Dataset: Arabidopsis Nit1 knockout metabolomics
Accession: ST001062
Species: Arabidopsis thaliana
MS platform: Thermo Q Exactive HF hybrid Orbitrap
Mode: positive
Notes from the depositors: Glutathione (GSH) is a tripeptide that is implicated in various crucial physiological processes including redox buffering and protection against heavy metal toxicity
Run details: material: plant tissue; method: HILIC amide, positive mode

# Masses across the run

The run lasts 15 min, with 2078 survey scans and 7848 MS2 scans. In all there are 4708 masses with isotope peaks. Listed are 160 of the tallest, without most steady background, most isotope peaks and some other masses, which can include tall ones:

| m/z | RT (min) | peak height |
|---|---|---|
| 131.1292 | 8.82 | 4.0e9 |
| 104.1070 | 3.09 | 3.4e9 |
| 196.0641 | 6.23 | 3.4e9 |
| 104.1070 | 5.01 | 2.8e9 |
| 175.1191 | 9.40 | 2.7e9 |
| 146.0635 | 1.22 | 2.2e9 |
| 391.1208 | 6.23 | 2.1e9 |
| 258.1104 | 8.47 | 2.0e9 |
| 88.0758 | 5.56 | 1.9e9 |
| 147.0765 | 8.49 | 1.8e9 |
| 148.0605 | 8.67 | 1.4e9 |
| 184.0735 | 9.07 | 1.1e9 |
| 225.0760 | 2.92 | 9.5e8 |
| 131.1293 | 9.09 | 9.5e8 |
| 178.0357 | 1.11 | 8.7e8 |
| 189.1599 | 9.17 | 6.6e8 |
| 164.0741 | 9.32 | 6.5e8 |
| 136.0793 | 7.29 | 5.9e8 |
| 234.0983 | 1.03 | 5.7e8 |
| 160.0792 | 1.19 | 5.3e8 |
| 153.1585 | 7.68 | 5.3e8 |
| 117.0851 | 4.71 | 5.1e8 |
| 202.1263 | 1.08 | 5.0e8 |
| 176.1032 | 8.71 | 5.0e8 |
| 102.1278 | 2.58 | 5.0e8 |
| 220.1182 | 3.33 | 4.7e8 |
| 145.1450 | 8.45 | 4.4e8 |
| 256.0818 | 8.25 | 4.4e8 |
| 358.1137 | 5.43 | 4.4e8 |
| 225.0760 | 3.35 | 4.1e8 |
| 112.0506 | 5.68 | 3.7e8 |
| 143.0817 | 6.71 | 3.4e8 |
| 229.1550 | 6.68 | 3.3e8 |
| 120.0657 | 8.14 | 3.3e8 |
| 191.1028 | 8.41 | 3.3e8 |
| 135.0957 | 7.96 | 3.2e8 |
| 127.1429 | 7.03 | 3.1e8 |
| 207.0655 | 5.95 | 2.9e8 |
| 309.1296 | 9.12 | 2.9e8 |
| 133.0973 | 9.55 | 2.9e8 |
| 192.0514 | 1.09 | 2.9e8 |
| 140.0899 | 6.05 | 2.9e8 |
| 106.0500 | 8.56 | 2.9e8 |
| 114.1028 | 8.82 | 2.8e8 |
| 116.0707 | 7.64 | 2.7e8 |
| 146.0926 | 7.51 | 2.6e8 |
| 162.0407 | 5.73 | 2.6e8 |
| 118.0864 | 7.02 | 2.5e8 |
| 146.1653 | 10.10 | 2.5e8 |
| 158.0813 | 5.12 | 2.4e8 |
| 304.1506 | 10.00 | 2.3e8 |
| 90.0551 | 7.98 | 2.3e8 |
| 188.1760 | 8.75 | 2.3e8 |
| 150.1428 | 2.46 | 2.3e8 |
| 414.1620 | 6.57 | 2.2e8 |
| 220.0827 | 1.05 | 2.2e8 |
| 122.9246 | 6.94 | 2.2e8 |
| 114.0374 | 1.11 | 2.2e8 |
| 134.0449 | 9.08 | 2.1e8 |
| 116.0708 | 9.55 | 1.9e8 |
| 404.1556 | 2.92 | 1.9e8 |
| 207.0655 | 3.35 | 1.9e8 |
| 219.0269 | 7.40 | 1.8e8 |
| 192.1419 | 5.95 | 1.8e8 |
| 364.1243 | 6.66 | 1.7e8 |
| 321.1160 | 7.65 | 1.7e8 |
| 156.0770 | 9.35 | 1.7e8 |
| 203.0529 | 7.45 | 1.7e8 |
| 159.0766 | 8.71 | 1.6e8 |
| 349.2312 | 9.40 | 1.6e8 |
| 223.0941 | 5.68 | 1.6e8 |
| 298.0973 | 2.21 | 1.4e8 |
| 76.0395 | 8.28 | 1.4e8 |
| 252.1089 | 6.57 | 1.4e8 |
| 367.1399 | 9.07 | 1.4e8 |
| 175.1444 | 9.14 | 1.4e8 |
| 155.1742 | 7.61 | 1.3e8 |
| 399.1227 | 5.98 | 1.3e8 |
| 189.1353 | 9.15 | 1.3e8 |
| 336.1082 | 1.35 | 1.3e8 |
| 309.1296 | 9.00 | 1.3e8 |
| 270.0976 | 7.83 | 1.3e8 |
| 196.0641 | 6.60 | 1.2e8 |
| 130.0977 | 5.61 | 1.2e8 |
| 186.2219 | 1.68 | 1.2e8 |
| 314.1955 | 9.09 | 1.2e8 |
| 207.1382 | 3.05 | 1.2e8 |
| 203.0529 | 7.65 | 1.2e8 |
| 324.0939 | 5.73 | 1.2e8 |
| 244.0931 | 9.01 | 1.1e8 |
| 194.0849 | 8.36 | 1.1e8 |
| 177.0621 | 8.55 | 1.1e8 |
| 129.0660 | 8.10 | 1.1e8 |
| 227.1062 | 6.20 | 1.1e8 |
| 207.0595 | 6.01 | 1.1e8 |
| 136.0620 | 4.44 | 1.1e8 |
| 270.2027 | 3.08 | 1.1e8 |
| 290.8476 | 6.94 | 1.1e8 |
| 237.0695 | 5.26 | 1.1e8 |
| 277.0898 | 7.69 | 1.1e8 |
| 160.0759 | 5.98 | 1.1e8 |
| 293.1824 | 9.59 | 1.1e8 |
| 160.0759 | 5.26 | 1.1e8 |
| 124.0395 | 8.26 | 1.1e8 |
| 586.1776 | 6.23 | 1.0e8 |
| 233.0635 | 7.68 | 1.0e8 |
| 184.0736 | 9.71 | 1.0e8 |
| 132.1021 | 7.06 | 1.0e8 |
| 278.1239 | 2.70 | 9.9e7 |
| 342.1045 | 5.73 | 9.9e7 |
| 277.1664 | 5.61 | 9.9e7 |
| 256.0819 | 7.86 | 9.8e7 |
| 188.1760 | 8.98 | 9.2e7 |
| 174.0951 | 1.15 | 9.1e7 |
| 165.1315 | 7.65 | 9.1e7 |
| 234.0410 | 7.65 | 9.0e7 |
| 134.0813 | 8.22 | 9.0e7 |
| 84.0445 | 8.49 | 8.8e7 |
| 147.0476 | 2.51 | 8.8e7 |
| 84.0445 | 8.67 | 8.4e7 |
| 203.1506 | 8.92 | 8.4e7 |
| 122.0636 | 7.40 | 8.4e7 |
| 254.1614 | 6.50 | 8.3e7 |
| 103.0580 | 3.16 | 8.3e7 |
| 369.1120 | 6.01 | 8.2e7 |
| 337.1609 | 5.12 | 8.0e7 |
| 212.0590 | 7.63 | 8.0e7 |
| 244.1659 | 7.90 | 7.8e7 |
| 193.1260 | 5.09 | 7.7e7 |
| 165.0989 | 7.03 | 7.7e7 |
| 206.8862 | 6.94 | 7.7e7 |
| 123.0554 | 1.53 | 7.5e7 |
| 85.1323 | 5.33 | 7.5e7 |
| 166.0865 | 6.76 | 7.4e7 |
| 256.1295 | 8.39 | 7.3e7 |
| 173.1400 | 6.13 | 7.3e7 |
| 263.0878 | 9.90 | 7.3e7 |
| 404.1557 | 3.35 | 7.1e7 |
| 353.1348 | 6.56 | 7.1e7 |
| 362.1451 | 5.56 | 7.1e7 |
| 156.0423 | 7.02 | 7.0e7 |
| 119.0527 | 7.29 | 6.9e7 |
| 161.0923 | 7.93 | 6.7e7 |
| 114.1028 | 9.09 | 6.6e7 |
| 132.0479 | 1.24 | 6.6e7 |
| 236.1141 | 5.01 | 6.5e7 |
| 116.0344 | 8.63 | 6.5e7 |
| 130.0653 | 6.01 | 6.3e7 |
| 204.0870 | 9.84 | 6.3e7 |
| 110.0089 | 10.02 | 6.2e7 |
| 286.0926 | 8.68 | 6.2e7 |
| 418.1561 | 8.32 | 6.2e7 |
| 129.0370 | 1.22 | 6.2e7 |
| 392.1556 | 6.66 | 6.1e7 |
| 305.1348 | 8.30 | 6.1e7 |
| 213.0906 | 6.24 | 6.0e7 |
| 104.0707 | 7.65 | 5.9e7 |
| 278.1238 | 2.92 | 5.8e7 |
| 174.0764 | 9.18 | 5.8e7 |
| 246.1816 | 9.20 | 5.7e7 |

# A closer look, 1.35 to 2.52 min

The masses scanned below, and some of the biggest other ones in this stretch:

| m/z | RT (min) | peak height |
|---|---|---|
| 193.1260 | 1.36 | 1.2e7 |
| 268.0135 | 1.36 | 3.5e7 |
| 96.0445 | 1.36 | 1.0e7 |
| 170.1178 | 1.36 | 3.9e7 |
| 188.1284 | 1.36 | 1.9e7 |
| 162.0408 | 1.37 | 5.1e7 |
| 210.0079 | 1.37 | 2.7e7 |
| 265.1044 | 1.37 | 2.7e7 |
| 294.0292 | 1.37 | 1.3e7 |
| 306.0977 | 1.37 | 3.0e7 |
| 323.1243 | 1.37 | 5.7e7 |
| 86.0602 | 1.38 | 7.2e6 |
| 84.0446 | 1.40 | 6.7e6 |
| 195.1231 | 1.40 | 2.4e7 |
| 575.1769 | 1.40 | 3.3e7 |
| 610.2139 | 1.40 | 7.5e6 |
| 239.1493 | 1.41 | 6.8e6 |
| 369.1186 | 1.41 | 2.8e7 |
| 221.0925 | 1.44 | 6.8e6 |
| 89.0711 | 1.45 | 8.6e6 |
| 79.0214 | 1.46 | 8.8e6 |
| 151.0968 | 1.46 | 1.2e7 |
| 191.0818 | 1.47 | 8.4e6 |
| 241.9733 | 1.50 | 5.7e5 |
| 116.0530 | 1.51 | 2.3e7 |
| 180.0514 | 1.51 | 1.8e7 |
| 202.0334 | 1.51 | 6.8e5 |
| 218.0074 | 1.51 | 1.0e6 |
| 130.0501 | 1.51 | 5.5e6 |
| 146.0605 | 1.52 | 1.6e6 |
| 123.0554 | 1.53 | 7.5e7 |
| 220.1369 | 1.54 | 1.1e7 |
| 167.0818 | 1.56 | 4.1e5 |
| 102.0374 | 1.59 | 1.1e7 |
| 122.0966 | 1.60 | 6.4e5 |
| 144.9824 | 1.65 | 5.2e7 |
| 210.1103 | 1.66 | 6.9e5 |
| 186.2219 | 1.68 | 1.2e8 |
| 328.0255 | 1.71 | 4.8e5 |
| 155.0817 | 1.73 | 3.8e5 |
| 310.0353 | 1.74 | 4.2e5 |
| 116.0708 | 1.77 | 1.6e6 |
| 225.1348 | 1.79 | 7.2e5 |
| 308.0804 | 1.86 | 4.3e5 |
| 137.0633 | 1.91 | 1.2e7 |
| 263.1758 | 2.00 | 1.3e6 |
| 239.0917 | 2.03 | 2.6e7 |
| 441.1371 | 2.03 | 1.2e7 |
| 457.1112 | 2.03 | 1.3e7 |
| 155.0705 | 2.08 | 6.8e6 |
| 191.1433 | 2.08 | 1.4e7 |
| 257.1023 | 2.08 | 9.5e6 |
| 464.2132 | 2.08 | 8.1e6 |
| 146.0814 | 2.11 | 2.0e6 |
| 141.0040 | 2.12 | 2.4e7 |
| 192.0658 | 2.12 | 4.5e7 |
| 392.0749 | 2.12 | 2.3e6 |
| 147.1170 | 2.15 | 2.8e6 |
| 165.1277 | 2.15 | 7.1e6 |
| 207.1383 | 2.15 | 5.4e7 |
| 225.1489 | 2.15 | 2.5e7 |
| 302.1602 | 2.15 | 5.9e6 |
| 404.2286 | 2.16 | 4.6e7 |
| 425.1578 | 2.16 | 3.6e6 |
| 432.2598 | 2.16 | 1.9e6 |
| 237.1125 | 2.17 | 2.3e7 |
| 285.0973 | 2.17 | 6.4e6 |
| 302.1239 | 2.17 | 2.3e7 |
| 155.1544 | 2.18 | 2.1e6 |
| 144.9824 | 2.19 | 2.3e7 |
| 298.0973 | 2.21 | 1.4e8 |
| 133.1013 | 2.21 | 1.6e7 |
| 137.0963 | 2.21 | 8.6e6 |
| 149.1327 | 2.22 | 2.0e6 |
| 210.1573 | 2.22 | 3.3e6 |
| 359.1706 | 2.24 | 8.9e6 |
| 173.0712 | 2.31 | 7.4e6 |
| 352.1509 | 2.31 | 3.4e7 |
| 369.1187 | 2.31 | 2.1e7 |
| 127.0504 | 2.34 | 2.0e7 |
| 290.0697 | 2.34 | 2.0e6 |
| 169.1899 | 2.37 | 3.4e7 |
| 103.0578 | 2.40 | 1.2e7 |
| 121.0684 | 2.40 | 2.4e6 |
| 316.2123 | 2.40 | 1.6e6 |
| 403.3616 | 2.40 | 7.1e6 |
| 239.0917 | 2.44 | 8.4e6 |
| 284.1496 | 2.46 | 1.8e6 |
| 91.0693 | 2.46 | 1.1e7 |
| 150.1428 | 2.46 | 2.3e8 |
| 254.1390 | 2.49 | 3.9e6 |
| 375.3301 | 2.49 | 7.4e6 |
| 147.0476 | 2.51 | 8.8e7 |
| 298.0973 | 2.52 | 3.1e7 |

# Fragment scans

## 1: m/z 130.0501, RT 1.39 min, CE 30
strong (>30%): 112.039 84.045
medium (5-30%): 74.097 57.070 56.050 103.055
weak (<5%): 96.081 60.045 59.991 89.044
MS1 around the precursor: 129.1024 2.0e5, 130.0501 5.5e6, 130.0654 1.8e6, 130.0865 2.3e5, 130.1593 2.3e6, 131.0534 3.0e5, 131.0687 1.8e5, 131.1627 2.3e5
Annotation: Ion C5H8NO3+, likely [M+H]+ of C5H7NO3; structure open.
Fragment ions: 56.050 C3H6N+ (loss of C2H2O3); 84.045 C4H6NO+ (loss of CH2O2); 112.039 C5H6NO2+ (loss of H2O)

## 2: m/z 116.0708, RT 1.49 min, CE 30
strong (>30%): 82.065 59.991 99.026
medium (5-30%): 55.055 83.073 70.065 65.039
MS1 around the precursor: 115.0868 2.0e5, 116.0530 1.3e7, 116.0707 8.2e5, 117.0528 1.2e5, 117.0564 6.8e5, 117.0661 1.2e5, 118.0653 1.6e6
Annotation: The ion is C5H10NO2+. The spectrum may be mixed.

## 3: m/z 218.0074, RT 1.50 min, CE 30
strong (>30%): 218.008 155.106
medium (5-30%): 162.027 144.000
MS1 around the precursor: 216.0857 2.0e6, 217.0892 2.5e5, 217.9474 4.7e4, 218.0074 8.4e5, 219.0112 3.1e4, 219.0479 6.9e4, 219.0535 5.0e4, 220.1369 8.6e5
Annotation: The ion is C6H13KNOS2+. This ion alone may not settle the call.

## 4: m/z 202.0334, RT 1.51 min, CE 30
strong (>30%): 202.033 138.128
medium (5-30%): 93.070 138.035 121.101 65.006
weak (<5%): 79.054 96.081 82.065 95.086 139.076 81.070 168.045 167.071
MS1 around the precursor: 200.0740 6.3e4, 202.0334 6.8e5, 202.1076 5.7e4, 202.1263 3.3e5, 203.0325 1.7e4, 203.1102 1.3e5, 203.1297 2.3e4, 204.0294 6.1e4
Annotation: Appears at about the same time as scan 3, and the two masses fit one molecule, C6H13NOS2, as [M+K]+ there and [M+Na]+ here. The ion is then C6H13NNaOS2+.

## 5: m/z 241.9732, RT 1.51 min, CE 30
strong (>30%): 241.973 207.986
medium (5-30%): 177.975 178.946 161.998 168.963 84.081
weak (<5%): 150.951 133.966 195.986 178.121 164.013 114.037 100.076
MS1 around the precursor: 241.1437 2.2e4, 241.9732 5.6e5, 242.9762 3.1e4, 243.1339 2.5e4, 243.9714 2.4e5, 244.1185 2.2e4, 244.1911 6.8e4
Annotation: Reads as inorganic or metal-containing ion.

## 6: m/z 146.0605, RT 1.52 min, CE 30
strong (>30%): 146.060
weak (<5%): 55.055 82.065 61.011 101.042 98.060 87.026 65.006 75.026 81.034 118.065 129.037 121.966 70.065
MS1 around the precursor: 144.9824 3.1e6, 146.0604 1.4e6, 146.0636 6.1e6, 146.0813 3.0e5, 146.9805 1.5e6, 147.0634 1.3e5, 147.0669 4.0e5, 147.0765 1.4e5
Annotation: Ion formula probably C9H8NO+. The spectrum may be mixed.

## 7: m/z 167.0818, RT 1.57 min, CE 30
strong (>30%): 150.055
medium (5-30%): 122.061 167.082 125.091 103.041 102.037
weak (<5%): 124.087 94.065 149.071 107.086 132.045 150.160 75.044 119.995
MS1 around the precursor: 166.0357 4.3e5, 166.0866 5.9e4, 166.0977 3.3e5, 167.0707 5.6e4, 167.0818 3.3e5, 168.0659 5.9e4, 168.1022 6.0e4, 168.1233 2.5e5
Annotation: Ion C8H11N2O2+, likely [M+H]+ of C8H10N2O2; structure open.
Fragment ions: 122.061 C7H8NO+ (loss of CH3NO); 150.055 C8H8NO2+ (loss of NH3); 167.082 C8H11N2O2+ precursor

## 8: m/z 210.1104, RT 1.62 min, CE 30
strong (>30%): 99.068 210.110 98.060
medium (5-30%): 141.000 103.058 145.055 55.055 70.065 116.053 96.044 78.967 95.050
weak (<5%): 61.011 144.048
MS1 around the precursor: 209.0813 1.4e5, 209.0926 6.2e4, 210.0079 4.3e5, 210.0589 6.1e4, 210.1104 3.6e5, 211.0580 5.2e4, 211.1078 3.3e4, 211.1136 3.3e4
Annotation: The ion is C9H17NNaO3+. This ion alone may not settle the call.
Fragment ions: 55.055 C4H7+; 70.065 C4H8N+; 95.050 C6H7O+; 96.044 C5H6NO+; 98.060 C5H8NO+; 210.110 C9H17NNaO3+ precursor

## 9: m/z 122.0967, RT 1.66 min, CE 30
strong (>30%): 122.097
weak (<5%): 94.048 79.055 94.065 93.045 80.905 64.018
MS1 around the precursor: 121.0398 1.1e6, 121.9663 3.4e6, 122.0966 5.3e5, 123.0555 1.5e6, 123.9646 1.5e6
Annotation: Ion C8H12N+, likely [M+H]+ of C8H11N; structure open. The spectrum may be mixed.

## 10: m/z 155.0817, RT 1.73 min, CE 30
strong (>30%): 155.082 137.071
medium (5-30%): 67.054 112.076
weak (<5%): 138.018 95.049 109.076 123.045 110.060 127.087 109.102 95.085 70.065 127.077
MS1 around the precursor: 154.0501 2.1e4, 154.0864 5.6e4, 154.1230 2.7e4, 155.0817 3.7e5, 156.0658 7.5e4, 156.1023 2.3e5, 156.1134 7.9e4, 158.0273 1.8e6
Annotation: Ion C7H11N2O2+, likely [M+H]+ of C7H10N2O2; structure open.
Fragment ions: 67.054 C5H7+ (loss of C2H4N2O2); 112.076 C6H10NO+ (loss of HNCO); 137.071 C7H9N2O+ (loss of H2O); 155.082 C7H11N2O2+ precursor

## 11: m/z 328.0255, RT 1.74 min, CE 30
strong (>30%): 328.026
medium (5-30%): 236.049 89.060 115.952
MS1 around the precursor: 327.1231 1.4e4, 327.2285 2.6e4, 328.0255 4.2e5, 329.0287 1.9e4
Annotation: The ion is C11H15KNO6S+. This ion alone may not settle the call.

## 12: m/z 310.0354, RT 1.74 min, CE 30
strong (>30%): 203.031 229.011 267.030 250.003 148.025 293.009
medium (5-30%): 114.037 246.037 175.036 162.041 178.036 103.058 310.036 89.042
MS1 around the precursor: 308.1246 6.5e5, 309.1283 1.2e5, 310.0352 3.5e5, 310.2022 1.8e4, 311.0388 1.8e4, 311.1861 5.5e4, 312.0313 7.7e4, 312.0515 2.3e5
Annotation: Ion C9H16N3O3S3+, likely [M+H]+ of C9H15N3O3S3; structure open.
Fragment ions: 89.042 C4H9S+; 103.058 C5H11S+; 114.037 C5H8NS+; 148.025 C5H10NS2+; 162.041 C6H12NS2+; 175.036 C6H11N2S2+; 178.036 C6H12NOS2+; 203.031 C7H11N2OS2+; 229.011 C8H9N2O2S2+; 246.037 C8H12N3O2S2+ (loss of CH4OS); 250.003 C8H12NO2S3+ (loss of CH4N2O); 267.030 C8H15N2O2S3+ (loss of HNCO); 293.009 C9H13N2O3S3+ (loss of NH3); 310.036 C9H16N3O3S3+ precursor

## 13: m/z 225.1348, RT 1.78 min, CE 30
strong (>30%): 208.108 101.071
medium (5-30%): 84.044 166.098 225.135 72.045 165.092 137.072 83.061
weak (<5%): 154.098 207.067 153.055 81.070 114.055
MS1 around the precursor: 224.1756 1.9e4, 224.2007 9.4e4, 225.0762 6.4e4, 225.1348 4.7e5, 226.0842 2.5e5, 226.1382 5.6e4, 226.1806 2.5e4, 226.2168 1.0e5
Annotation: Ion C10H17N4O2+, likely [M+H]+ of C10H16N4O2; structure open.
Fragment ions: 72.045 C3H6NO+; 83.061 C4H7N2+; 84.044 C4H6NO+; 101.071 C4H9N2O+; 137.072 C7H9N2O+ (loss of C3H8N2O); 154.098 C7H12N3O+ (loss of C3H5NO); 166.098 C8H12N3O+ (loss of C2H5NO); 208.108 C10H14N3O2+ (loss of NH3); 225.135 C10H17N4O2+ precursor

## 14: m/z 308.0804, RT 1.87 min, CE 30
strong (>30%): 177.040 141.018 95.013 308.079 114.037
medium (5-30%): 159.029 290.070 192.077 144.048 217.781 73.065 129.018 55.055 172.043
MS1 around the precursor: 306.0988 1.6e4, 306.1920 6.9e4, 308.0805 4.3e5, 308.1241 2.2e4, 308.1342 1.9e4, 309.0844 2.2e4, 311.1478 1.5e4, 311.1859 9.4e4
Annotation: Ion formula probably C11H18NO7S+.
Fragment ions: 55.055 C4H7+; 73.065 C4H9O+; 95.013 C5H3O2+; 114.037 C5H8NS+; 129.018 C5H5O4+; 141.018 C6H5O4+; 144.048 C6H10NOS+; 159.029 C6H7O5+; 172.043 C7H10NO2S+; 177.040 C6H9O6+; 290.070 C11H16NO6S+ (loss of H2O); 308.079 C11H18NO7S+ precursor

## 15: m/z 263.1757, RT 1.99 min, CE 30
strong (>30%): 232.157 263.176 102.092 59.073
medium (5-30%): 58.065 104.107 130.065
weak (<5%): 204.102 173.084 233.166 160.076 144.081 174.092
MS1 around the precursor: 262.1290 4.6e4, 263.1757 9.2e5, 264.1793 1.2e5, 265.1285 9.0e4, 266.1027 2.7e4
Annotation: Ion C15H23N2O2+, likely [M]+ of C15H23N2O2; structure open. Class: Indoles and derivatives.
Fragment ions: 58.065 C3H8N+; 102.092 C5H12NO+; 104.107 C5H14NO+; 130.065 C9H8N+; 232.157 C14H20N2O+•; 263.176 C15H23N2O2+ precursor
Possible structures for C15H23N2O2 [M]+ (probability): 15% COn1cc(CC(O)C[N+](C)(C)C)c2ccccc21 (in silico); 4% COn1cc(COCC[N+](C)(C)C)c2ccccc21 (in silico); 81% other

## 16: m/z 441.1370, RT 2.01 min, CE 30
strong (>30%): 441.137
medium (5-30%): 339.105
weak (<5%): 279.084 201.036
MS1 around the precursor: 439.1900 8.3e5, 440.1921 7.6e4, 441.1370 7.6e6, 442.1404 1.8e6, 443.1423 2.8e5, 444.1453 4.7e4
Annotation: Ion C18H26NaO11+, likely [M+Na]+ of C18H26O11; structure open.
Fragment ions: 201.036 C6H10NaO6+; 279.084 C12H16NaO6+; 339.105 C14H20NaO8+; 441.137 C18H26NaO11+ precursor

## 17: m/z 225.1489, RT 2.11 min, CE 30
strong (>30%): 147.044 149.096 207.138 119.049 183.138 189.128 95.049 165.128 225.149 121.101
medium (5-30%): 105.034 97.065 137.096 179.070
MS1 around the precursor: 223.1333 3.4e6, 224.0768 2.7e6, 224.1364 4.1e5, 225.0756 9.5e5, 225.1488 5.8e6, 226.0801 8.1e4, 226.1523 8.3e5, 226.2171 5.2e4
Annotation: Ion C13H21O3+, likely [M+H]+ of C13H20O3; structure open.
Fragment ions: 95.049 C6H7O+; 97.065 C6H9O+; 105.034 C7H5O+; 119.049 C8H7O+; 121.101 C9H13+; 137.096 C9H13O+ (loss of C4H8O2); 149.096 C10H13O+ (loss of C3H8O2); 165.128 C11H17O+ (loss of C2H4O2); 183.138 C11H19O2+ (loss of C2H2O); 189.128 C13H17O+ (loss of 2 H2O); 207.138 C13H19O2+ (loss of H2O); 225.149 C13H21O3+ precursor

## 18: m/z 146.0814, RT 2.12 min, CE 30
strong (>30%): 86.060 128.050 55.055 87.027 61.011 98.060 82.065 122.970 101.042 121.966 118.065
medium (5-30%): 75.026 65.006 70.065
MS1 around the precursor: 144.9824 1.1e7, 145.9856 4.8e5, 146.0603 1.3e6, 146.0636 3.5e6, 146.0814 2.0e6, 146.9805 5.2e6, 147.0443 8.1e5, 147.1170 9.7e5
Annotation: Ion formula probably C6H12NO3+. The spectrum may be mixed.

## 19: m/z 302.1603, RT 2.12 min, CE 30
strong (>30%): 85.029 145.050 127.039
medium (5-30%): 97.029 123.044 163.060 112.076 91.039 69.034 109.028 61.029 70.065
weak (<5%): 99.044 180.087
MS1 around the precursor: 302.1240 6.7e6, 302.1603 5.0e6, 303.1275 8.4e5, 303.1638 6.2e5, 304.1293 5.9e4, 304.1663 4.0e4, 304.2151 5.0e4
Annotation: The ion is C14H24NO6+. Class: Organooxygen compounds.
Fragment ions: 61.029 C2H5O2+; 69.034 C4H5O+; 85.029 C4H5O2+; 91.039 C3H7O3+; 97.029 C5H5O2+; 99.044 C5H7O2+; 109.028 C6H5O2+; 123.044 C7H7O2+; 127.039 C6H7O3+; 145.050 C6H9O4+; 163.060 C6H11O5+; 180.087 C6H14NO5+

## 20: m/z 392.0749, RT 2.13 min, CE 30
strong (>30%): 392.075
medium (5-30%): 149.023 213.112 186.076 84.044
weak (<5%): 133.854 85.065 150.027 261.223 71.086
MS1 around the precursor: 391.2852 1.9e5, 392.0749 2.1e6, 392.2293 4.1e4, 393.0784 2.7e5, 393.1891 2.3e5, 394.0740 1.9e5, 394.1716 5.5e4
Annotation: Fragments with one fitting formula: 85.065 C5H9O+, 84.044 C4H6NO+, 71.086 C5H11+. Often a marker: 84.044 (glutamate or glutamine fragment); isomers are possible. Ranked ion formulas (unconfirmed): C16H19KNO8+, score 0.31.

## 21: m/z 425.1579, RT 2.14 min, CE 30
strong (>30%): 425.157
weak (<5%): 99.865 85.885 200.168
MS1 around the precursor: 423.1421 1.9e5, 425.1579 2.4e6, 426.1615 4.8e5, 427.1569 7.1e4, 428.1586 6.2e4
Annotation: The ion is C19H30KO8+. This ion alone may not settle the call.

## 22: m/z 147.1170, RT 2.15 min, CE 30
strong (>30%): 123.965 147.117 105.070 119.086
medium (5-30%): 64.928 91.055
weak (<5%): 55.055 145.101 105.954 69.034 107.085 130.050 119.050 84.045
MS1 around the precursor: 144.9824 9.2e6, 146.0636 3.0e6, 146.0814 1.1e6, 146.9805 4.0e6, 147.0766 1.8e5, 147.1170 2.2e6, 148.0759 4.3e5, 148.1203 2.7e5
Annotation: Ion formula probably C11H15+. The spectrum may be mixed.

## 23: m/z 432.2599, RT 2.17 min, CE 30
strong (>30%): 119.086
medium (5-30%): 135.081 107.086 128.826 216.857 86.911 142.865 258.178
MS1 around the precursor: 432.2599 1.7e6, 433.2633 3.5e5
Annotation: Ranked ion formulas (unconfirmed): C21H38NO8+, score 0.53. If C21H38NO8+: fragments: 135.081 C9H11O+, 119.086 C9H11+, 107.086 C8H11+.

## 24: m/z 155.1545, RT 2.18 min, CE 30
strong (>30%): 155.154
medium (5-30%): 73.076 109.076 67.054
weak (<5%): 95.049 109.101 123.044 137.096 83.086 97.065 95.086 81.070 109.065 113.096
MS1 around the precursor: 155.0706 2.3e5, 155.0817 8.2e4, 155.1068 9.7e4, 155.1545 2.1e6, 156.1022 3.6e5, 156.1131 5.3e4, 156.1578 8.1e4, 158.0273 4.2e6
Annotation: Ion C9H19N2+, likely [M+H]+ of C9H18N2; structure open. Class: Organonitrogen compounds.
Fragment ions: 67.054 C5H7+ (loss of C4H12N2); 73.076 C3H9N2+ (loss of C6H10); 81.070 C6H9+ (loss of C3H10N2); 83.086 C6H11+ (loss of C3H8N2); 95.086 C7H11+ (loss of C2H8N2); 109.101 C8H13+ (loss of CH6N2); 155.154 C9H19N2+ precursor
Possible structures for C9H18N2 [M+H]+ (probability): 7% N'-cyclohexyl-N,N-dimethylmethanimidamide, CN(C)C=NC1CCCCC1; 5% N'-cyclohexylpropanimidamide, CCC(N)=NC1CCCCC1; 88% other

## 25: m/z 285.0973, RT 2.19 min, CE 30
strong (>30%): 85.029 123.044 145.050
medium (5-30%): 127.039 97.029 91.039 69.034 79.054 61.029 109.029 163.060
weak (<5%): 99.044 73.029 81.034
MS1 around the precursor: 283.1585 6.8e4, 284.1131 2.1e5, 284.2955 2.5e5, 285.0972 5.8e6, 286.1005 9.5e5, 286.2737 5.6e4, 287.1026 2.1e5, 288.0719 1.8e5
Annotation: Tentatively Benzoyl-beta-D-glucoside, O=C(OC1OC(CO)C(O)C(O)C1O)c1ccccc1 or a related isomer (C13H16O7, [M+H]+). Class: Organooxygen compounds.
Fragment ions: 61.029 C2H5O2+; 69.034 C4H5O+; 73.029 C3H5O2+; 79.054 C6H7+; 85.029 C4H5O2+; 91.039 C3H7O3+; 97.029 C5H5O2+; 99.044 C5H7O2+; 109.029 C6H5O2+; 123.044 C7H7O2+; 127.039 C6H7O3+; 145.050 C6H9O4+; 163.060 C6H11O5+

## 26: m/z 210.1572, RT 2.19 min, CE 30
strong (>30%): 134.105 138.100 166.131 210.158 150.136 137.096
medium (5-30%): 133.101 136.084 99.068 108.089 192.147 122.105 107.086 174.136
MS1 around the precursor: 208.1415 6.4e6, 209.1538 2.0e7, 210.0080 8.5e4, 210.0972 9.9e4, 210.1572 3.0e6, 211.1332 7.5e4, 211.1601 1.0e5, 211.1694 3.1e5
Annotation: The ion is C13H21O2+. The selected precursor is its M+1 isotope peak.

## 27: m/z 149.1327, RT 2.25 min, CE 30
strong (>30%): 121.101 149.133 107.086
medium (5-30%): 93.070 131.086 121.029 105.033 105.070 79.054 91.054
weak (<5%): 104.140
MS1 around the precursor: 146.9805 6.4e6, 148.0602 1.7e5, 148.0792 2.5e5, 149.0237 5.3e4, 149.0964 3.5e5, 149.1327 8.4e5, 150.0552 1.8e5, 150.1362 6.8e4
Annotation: The ion is C11H17+.
Fragment ions: 79.054 C6H7+ (loss of C5H10); 91.054 C7H7+ (loss of C4H10); 93.070 C7H9+ (loss of C4H8); 105.070 C8H9+ (loss of C3H8); 107.086 C8H11+ (loss of C3H6); 121.101 C9H13+ (loss of C2H4); 149.133 C11H17+ precursor

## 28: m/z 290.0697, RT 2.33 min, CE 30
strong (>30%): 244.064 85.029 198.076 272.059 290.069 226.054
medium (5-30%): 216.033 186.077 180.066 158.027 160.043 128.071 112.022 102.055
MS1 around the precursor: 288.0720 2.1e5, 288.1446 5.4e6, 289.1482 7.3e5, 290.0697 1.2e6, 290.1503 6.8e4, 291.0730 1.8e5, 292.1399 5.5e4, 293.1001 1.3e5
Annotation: Ion C11H16NO6S+, likely [M+H]+ of C11H15NO6S; structure open. Class: Carboxylic acids and derivatives.
Fragment ions: 85.029 C4H5O2+; 102.055 C4H8NO2+; 112.022 C5H6NS+; 128.071 C6H10NO2+; 158.027 C6H8NO2S+; 160.043 C6H10NO2S+; 180.066 C9H10NO3+; 186.077 C8H12NO4+; 198.076 C9H12NO4+ (loss of C2H4O2S); 216.033 C8H10NO4S+ (loss of C3H6O2); 226.054 C10H12NO3S+ (loss of CH2O2 + H2O); 244.064 C10H14NO4S+ (loss of CH2O2); 272.059 C11H14NO5S+ (loss of H2O); 290.069 C11H16NO6S+ precursor

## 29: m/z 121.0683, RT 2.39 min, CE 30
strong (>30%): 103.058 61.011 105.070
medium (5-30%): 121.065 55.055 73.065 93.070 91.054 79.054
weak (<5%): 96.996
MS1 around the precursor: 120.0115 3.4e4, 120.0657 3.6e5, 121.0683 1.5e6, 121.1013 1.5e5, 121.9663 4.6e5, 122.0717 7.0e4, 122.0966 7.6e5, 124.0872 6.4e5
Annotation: Ion C5H13OS+, likely [M+H]+ of C5H12OS; structure open. Class: Organooxygen compounds.
Fragment ions: 55.055 C4H7+; 61.011 C2H5S+ (loss of C3H8O); 73.065 C4H9O+ (loss of CH4S); 103.058 C5H11S+ (loss of H2O)
Possible structures for C5H12OS [M+H]+ (probability): 45% 4-methylsulanylbutan-2-ol, CSCCC(C)O; 55% other

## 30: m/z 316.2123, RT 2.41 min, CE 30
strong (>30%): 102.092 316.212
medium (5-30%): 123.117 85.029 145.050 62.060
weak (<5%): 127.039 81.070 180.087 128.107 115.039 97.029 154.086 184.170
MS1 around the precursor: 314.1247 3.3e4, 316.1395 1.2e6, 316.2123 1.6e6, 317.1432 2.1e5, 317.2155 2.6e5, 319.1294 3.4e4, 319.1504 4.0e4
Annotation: Ion C16H30NO5+, likely [M+H]+ of C16H29NO5; structure open.
Fragment ions: 62.060 C2H8NO+; 81.070 C6H9+; 85.029 C4H5O2+; 102.092 C5H12NO+; 123.117 C9H15+; 127.039 C6H7O3+; 145.050 C6H9O4+; 180.087 C6H14NO5+; 316.212 C16H30NO5+ precursor
Possible structures for C16H29NO5 [M+H]+ (probability): 5% CC1(C)CC(OC(=O)CCCC(=O)O)CC(C)(C)N1CCO (in silico); 3% COC(=O)CCC(=O)OCCN1C(C)(C)CC(O)CC1(C)C; 3% COC(=O)CCC(=O)OC1CC(C)(C)N(CCO)C(C)(C)C1 (in silico); 89% other

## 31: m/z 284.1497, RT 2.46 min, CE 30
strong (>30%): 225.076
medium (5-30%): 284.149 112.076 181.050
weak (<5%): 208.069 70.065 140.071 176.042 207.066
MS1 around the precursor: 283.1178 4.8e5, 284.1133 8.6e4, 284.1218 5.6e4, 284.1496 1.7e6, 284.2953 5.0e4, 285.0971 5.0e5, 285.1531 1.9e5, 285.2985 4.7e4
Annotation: The ion is C14H22NO5+. Class: Benzene and substituted derivatives.
Fragment ions: 112.076 C6H10NO+; 181.050 C9H9O4+; 225.076 C11H13O5+ (loss of C3H9N); 284.149 C14H22NO5+ precursor

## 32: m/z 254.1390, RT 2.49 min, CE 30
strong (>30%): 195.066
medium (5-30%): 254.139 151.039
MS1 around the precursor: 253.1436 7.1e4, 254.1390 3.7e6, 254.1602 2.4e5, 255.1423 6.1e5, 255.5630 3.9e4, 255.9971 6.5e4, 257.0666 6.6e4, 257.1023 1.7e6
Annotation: Ion C13H20NO4+, likely [M]+ of C13H20NO4; structure open.
Fragment ions: 151.039 C8H7O3+; 195.066 C10H11O4+ (loss of C3H9N); 254.139 C13H20NO4+ precursor
Possible structures for C13H20NO4 [M]+ (probability): 15% 2-(4-hydroxy-3-methoxybenzoyl)oxyethyl-trimethylazanium, COc1cc(C(=O)OCC[N+](C)(C)C)ccc1O (in silico); 85% other

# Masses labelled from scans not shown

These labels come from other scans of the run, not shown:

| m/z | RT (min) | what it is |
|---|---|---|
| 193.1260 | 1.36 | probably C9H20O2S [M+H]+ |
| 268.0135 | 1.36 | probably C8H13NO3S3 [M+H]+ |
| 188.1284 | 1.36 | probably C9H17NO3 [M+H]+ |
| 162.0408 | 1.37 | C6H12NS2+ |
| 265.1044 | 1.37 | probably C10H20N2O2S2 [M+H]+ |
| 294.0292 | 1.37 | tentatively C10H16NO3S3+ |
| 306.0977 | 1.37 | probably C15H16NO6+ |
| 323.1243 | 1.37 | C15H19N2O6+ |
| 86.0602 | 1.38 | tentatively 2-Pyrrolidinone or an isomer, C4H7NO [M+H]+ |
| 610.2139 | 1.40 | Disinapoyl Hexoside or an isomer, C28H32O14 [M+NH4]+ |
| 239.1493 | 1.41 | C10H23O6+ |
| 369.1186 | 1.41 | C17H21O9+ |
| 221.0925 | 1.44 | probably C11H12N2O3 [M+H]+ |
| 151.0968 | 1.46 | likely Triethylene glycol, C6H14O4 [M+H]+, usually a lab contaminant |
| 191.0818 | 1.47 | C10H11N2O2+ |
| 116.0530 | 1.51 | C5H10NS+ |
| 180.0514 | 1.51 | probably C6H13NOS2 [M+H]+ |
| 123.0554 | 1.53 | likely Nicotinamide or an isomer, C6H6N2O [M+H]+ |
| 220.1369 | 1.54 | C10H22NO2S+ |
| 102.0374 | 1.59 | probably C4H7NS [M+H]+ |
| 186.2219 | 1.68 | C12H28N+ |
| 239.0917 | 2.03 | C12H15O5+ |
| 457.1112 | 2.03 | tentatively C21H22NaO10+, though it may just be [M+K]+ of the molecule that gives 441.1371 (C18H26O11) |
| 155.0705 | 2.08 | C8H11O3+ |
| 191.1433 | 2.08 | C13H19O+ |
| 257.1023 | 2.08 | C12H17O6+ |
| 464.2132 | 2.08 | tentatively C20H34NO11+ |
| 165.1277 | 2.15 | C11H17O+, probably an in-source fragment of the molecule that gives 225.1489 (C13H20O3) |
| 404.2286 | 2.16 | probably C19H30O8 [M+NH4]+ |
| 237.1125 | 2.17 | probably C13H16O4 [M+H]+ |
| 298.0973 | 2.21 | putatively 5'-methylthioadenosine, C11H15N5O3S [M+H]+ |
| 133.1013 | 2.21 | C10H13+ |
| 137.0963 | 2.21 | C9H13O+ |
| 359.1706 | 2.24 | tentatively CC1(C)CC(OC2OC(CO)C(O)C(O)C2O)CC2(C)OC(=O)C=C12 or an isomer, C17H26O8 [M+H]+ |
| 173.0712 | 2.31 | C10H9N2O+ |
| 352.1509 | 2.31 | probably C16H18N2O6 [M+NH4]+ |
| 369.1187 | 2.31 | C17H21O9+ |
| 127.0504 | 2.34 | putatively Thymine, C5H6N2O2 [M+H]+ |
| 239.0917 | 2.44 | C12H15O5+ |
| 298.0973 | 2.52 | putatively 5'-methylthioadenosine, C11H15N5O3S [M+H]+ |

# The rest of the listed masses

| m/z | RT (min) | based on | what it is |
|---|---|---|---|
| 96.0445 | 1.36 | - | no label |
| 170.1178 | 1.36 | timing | probably [M+H-H2O]+ of the molecule that gives 188.1284 (C9H17NO3) |
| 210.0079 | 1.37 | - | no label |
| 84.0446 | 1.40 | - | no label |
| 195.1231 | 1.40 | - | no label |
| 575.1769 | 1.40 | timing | probably [M+H-H2O]+ of the molecule that gives 610.2139 (Disinapoyl Hexoside or an isomer) |
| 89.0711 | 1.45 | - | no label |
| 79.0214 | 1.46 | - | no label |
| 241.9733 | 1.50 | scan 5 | probably an inorganic or metal-containing ion |
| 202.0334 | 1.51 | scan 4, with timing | probably [M+Na]+ of the molecule that gives 180.0514 (C6H13NOS2) |
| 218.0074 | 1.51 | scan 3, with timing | probably [M+K]+ of the molecule that gives 180.0514 (C6H13NOS2) |
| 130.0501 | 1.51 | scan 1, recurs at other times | probably C5H7NO3 [M+H]+ (perhaps background, or a peak's tail) |
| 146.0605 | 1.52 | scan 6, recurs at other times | tentatively C9H8NO+ (the spectrum may be mixed) (perhaps background, or a peak's tail) |
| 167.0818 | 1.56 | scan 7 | probably C8H10N2O2 [M+H]+ |
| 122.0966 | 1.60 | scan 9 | probably C8H11N [M+H]+ (the spectrum may be mixed) |
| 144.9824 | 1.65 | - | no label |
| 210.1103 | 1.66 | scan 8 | probably C9H17NNaO3+ |
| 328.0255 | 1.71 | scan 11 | probably C11H15KNO6S+ |
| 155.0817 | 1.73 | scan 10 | probably C7H10N2O2 [M+H]+ |
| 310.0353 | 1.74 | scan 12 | probably C9H15N3O3S3 [M+H]+ |
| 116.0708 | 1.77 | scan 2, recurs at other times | probably C5H10NO2+ (the spectrum may be mixed) (perhaps background, or a peak's tail) |
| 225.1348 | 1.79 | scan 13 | probably C10H16N4O2 [M+H]+ |
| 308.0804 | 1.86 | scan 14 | tentatively C11H18NO7S+ |
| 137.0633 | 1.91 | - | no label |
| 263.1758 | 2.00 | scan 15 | probably C15H23N2O2 [M]+ |
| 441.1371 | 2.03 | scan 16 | probably C18H26O11 [M+Na]+ |
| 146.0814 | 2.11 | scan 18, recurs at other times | tentatively C6H12NO3+ (the spectrum may be mixed) (perhaps background, or a peak's tail) |
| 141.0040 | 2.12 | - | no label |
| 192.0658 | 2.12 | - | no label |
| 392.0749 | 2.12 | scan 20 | no label |
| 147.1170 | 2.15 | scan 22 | tentatively C11H15+ (the spectrum may be mixed) |
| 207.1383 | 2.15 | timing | probably [M+H-H2O]+ of the molecule that gives 225.1489 (C13H20O3) |
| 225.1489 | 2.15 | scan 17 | probably C13H20O3 [M+H]+ |
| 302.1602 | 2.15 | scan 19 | C14H24NO6+ |
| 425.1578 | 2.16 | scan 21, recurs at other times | probably C19H30KO8+ (perhaps background, or a peak's tail) |
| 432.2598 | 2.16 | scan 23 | no label |
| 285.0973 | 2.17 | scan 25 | tentatively Benzoyl-beta-D-glucoside or an isomer, C13H16O7 [M+H]+ |
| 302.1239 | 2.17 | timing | probably [M+NH4]+ of the molecule that gives 285.0973 (tentatively Benzoyl-beta-D-glucoside or an isomer) |
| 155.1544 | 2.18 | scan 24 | probably C9H18N2 [M+H]+ |
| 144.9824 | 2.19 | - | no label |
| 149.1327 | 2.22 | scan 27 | C11H17+ |
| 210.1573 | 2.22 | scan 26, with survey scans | probably an isotope peak of 209.1539 |
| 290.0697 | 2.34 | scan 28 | probably C11H15NO6S [M+H]+ |
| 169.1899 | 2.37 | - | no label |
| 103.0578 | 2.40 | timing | probably [M+H-H2O]+ of the molecule that gives 121.0684 (C5H12OS) |
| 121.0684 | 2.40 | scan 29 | probably C5H12OS [M+H]+ |
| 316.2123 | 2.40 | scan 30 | probably C16H29NO5 [M+H]+ |
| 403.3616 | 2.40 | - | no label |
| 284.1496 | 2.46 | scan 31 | C14H22NO5+ |
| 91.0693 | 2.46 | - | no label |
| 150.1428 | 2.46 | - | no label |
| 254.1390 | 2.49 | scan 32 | probably C13H20NO4 [M]+ |
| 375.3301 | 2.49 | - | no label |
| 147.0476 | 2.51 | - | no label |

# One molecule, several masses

- At 1.36 min, 2 masses probably come from one molecule, C9H17NO3: 188.1284 [M+H]+ and 170.1178 [M+H-H2O]+.
- At 1.40 min, 2 masses probably come from one molecule, Disinapoyl Hexoside or an isomer (C28H32O14): 610.2139 [M+NH4]+ and 575.1769 [M+H-H2O]+.
- At 1.51 min, 3 masses probably come from one molecule, C6H13NOS2: 180.0514 [M+H]+, 202.0334 [M+Na]+ and 218.0074 [M+K]+.
- At 2.15 min, 3 masses probably come from one molecule, C13H20O3: 225.1489 [M+H]+, 207.1383 [M+H-H2O]+ and 165.1277 fragment.
- At 2.17 min, 2 masses probably come from one molecule, tentatively Benzoyl-beta-D-glucoside or an isomer (C13H16O7): 285.0973 [M+H]+ and 302.1239 [M+NH4]+.
- At 2.40 min, 2 masses probably come from one molecule, C5H12OS: 121.0684 [M+H]+ and 103.0578 [M+H-H2O]+.